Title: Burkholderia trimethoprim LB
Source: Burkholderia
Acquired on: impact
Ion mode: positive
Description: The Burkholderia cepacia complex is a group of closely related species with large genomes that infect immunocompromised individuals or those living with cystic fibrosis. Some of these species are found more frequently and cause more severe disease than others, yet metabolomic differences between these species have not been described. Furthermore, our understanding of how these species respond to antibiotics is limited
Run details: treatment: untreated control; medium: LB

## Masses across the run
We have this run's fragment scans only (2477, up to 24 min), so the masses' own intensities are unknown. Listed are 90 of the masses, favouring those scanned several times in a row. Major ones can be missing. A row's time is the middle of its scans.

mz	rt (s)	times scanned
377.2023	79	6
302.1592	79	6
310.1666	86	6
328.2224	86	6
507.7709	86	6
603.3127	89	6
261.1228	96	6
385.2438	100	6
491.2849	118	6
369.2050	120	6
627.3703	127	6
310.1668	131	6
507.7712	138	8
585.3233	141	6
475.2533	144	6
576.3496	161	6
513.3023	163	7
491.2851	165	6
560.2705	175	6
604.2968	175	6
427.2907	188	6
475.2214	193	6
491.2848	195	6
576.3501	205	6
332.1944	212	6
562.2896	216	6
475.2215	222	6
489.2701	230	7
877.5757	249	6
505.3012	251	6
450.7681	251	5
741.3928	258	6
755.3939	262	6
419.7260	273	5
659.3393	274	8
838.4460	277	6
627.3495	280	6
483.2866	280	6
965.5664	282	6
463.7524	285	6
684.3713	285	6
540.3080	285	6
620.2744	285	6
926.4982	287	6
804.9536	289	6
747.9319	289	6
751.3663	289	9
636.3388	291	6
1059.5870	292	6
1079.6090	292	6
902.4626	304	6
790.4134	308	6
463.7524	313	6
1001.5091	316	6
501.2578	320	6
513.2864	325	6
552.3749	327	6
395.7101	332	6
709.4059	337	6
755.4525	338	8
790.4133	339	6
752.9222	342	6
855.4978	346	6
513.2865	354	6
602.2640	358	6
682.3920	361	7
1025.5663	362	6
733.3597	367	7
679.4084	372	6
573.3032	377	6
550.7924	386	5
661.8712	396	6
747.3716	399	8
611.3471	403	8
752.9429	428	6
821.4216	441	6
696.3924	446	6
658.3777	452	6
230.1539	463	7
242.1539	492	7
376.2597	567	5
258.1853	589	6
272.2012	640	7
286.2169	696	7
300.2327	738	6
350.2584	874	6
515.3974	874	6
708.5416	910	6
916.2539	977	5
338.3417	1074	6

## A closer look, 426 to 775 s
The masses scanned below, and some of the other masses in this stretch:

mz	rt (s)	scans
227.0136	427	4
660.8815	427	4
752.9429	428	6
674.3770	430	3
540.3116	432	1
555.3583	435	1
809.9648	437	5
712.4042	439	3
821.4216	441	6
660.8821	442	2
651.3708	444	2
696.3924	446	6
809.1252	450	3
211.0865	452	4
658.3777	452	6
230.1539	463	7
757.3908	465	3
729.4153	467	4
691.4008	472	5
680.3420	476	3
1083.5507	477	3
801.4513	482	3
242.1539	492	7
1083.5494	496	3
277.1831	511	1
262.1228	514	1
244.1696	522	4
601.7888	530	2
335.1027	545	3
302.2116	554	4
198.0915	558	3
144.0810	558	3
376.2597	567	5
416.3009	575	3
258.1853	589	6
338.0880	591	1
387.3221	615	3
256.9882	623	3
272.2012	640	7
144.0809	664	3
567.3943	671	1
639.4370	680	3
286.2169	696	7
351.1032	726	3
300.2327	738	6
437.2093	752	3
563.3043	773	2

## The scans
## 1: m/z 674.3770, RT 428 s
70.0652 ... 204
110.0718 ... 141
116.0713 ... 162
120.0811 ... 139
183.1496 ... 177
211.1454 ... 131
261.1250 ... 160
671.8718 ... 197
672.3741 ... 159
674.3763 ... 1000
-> Low-mass fragments fit 120.0811 C8H10N+, 116.0713 C5H10NO2+, 70.0652 C4H8N+.

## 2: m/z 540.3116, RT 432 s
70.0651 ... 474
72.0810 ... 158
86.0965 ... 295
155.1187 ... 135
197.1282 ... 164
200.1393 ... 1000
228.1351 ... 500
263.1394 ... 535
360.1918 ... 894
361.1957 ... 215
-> Low-mass fragments fit 155.1187 C8H15N2O+, 86.0965 C5H12N+, 72.0810 C4H10N+, 70.0651 C4H8N+.

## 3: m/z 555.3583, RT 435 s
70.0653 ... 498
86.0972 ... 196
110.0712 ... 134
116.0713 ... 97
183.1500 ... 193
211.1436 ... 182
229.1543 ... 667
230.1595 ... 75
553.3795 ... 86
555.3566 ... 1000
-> Low-mass fragments fit 116.0713 C5H10NO2+, 110.0712 C5H8N3+, 86.0972 C5H12N+, 70.0653 C4H8N+.

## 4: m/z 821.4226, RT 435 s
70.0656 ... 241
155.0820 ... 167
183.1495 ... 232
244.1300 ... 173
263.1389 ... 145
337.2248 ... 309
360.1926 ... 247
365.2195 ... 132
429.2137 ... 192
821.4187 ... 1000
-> Ion formula probably C41H57N8O10+.
Peak assignments:
m/z 821.4187 C41H57N8O10+ (precursor)
m/z 263.1389 C14H19N2O3+
m/z 155.0820 C7H11N2O2+
m/z 70.0656 C4H8N+

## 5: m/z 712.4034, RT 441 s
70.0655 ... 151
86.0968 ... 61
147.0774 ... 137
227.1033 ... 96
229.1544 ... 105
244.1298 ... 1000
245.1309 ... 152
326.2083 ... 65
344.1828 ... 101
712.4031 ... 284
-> Low-mass fragments fit 86.0968 C5H12N+, 70.0655 C4H8N+.

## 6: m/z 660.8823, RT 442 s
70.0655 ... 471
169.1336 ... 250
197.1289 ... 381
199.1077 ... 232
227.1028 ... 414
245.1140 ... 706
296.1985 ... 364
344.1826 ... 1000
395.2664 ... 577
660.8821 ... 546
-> Low-mass fragments fit 70.0655 C4H8N+.

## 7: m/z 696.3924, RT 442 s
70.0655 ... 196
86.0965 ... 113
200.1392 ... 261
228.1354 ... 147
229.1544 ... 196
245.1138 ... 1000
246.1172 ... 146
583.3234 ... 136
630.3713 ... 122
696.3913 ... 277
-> Low-mass fragments fit 86.0965 C5H12N+, 70.0655 C4H8N+.

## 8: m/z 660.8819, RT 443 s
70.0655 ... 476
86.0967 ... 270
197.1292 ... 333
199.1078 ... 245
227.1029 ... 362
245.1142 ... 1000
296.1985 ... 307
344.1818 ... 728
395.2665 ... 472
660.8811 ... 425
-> Low-mass fragments fit 86.0967 C5H12N+, 70.0655 C4H8N+.

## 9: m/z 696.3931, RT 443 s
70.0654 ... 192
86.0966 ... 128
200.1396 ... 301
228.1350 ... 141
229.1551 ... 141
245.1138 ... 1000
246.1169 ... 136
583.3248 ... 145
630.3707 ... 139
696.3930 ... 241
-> Low-mass fragments fit 86.0966 C5H12N+, 70.0654 C4H8N+.

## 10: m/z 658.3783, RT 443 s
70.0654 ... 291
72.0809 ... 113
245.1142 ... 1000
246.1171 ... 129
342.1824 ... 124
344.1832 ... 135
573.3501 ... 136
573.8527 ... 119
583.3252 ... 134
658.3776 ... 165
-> Low-mass fragments fit 72.0809 C4H10N+, 70.0654 C4H8N+.

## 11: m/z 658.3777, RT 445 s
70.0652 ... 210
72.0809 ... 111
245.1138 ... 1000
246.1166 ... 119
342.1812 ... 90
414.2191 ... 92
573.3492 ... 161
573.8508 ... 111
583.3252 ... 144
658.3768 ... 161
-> Low-mass fragments fit 72.0809 C4H10N+, 70.0652 C4H8N+.

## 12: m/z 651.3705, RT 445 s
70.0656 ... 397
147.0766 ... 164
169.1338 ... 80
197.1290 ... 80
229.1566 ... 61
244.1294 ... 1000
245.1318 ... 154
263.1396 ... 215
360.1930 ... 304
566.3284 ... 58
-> Ion formula probably C31H51N6O9+. A better scan would help confirm this.
Peak assignments:
m/z 360.1930 C19H26N3O4+
m/z 263.1396 C14H19N2O3+
m/z 244.1294 C10H18N3O4+
m/z 197.1290 C10H17N2O2+
m/z 169.1338 C9H17N2O+
m/z 147.0766 C5H11N2O3+
m/z 70.0656 C4H8N+

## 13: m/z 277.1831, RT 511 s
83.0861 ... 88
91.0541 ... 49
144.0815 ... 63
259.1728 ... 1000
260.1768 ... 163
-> Likely formula C14H28O3S ([M+H]+, ion C14H29O3S+). A better scan would help confirm this.
Candidates for C14H28O3S [M+H]+, with the chance of each:
2-dodecylsulfinylacetic acid, CCCCCCCCCCCCS(=O)CC(=O)O, p=13%
2-(2-hydroxydodecylsulfanyl)acetic acid, CCCCCCCCCCC(O)CSCC(=O)O, p=3%
other, p=84%
Peak assignments:
m/z 259.1728 C14H27O2S+ (H2O lost)
m/z 91.0541 C7H7+
m/z 83.0861 C6H11+

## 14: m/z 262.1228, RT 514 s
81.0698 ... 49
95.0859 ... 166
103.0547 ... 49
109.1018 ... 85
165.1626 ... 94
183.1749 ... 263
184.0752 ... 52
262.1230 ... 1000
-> Losses from the precursor: C6H6 to 184.0752. Low-mass fragments fit 109.1018 C8H13+, 103.0547 C8H7+, 95.0859 C7H11+, 81.0698 C6H9+.

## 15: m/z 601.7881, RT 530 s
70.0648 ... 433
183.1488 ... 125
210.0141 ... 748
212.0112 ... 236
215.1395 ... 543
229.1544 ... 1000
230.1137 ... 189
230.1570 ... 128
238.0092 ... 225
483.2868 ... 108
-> Low-mass fragments fit 70.0648 C4H8N+.

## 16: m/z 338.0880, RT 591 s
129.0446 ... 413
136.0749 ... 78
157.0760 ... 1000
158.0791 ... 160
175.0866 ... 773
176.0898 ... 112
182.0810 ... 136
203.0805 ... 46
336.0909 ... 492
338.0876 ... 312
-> Low-mass fragments fit 157.0760 C10H9N2+, 129.0446 C8H5N2+.

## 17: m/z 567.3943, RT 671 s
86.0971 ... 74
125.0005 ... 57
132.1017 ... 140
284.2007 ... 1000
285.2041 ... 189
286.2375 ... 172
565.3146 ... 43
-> Tentatively 3-methyl-2-[(E)-non-2-enyl]-1H-quinolin-4-one, CCCCCCC=CCc1[nH]c2ccccc2c(=O)c1C (C19H25NO, [2M+H]+). Another ion of the same compound would help confirm this.
Peak assignments:
m/z 284.2007 C19H26NO+
m/z 132.1017 C6H14NO2+
m/z 86.0971 C5H12N+

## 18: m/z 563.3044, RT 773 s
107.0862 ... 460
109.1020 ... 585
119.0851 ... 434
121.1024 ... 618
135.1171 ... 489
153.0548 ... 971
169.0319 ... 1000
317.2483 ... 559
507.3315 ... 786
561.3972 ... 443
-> Candidate ion formulas, none certain: C31H47O7S+, score 0.56. The first would be C31H46O7S as [M+H]+. Under C31H47O7S+: peaks explained: 317.2483 C21H33O2+, 169.0319 C8H9O2S+, 153.0548 C8H9O3+, 135.1171 C10H15+, 119.0851 C9H11+, 109.1020 C8H13+, 107.0862 C8H11+.

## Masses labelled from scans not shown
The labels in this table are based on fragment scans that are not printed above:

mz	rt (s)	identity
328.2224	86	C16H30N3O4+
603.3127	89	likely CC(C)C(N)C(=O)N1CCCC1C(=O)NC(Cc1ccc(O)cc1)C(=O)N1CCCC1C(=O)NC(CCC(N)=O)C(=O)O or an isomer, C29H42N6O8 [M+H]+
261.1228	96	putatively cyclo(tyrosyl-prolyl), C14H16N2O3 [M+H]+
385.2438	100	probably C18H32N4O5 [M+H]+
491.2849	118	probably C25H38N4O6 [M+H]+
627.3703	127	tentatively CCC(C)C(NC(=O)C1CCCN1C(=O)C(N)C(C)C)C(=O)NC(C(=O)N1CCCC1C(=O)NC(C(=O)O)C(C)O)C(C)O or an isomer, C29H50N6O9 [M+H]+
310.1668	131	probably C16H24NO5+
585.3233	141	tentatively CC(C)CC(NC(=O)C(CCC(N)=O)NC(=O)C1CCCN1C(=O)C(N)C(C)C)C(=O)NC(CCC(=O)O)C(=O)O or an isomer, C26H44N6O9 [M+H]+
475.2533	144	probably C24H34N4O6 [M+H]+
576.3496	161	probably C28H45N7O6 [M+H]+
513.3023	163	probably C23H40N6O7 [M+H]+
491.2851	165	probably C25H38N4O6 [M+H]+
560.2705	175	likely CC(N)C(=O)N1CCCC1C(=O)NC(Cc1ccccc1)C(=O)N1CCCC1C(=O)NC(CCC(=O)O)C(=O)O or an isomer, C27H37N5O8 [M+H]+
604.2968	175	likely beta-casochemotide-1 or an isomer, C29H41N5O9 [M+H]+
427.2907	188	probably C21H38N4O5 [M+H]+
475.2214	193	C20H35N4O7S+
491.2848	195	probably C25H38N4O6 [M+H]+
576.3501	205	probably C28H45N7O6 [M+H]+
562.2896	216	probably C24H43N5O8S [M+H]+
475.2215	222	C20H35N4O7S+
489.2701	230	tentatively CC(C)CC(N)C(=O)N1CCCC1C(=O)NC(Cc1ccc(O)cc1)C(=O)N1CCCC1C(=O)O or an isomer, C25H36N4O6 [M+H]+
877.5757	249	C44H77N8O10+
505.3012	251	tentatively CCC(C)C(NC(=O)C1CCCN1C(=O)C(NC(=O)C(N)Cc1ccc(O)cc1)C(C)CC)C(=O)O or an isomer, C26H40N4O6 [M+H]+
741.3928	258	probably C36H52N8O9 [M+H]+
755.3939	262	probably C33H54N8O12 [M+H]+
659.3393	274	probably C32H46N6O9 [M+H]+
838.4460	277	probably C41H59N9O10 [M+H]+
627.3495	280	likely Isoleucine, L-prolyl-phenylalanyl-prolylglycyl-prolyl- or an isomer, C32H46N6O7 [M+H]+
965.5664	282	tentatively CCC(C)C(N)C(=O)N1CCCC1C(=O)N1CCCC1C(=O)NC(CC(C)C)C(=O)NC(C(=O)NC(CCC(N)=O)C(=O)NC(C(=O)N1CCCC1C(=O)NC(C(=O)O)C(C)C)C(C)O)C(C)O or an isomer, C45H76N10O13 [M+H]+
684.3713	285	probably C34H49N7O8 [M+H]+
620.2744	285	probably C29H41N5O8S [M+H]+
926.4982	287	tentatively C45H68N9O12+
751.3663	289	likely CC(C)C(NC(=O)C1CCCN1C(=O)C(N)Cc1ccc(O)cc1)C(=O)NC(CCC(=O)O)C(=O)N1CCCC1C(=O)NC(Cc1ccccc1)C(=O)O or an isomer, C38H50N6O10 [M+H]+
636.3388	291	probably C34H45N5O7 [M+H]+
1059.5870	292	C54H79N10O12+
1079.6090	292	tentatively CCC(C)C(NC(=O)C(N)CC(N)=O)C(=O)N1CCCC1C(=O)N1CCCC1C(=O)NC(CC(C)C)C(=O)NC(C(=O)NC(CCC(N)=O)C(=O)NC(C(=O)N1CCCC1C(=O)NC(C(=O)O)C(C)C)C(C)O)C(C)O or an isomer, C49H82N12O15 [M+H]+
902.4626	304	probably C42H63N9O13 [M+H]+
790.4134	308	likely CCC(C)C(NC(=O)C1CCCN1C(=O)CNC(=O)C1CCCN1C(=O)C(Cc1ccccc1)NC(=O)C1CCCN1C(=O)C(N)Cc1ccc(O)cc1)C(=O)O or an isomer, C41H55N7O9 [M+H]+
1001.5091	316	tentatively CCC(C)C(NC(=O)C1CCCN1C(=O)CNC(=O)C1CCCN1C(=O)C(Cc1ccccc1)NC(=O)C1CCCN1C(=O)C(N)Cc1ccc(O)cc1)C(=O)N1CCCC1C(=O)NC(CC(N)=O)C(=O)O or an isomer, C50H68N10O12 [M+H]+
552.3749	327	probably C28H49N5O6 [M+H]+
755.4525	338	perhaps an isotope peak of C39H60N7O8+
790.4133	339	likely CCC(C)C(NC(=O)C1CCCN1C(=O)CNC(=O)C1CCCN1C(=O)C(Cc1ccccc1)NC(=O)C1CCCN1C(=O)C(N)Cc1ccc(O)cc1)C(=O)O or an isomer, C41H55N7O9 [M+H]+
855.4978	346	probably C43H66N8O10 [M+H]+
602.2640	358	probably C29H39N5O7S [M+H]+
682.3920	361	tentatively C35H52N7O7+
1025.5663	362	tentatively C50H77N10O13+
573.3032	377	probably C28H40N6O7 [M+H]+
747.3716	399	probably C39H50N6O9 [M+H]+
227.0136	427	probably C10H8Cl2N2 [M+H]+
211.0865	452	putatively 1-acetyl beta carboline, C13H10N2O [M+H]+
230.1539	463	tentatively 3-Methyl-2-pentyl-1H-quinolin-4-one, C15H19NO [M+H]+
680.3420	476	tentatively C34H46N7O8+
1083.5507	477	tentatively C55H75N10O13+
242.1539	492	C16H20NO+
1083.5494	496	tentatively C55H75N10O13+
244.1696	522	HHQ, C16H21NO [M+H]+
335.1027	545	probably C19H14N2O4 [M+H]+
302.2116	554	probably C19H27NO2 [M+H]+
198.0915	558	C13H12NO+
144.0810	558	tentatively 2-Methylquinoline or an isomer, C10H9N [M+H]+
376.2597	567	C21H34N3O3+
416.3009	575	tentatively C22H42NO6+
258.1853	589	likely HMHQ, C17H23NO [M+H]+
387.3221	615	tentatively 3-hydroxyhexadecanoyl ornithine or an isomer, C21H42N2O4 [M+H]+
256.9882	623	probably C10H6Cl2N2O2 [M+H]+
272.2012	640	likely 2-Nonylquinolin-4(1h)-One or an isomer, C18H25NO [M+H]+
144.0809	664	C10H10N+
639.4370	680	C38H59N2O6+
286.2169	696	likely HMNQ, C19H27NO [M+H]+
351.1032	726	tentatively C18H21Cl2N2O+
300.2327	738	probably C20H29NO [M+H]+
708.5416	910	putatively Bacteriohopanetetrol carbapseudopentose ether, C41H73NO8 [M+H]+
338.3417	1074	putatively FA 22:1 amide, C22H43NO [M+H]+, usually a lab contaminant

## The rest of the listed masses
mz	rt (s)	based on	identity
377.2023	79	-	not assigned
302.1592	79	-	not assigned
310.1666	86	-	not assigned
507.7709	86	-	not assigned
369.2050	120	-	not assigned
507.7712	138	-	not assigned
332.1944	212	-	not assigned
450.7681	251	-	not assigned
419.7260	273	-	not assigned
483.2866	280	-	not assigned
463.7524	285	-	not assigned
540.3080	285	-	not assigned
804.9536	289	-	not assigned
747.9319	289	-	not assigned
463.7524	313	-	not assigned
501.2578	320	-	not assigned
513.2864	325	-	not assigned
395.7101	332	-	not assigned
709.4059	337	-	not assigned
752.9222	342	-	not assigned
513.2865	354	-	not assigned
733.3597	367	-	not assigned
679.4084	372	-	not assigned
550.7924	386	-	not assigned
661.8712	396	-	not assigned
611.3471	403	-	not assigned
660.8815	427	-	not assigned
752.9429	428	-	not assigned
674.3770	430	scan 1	not assigned
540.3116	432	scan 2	not assigned
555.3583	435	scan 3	not assigned
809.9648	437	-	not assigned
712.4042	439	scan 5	not assigned
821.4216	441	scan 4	tentatively C41H57N8O10+
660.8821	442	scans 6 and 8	not assigned
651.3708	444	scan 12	tentatively C31H51N6O9+
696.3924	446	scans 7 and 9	not assigned
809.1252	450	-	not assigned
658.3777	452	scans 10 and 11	not assigned
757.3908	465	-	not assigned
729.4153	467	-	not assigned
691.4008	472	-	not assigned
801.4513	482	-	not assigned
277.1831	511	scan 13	probably C14H28O3S [M+H]+
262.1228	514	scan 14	not assigned
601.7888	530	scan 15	not assigned
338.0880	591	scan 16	not assigned
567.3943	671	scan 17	tentatively 3-methyl-2-[(E)-non-2-enyl]-1H-quinolin-4-one, C19H25NO [2M+H]+
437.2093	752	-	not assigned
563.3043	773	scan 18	not assigned
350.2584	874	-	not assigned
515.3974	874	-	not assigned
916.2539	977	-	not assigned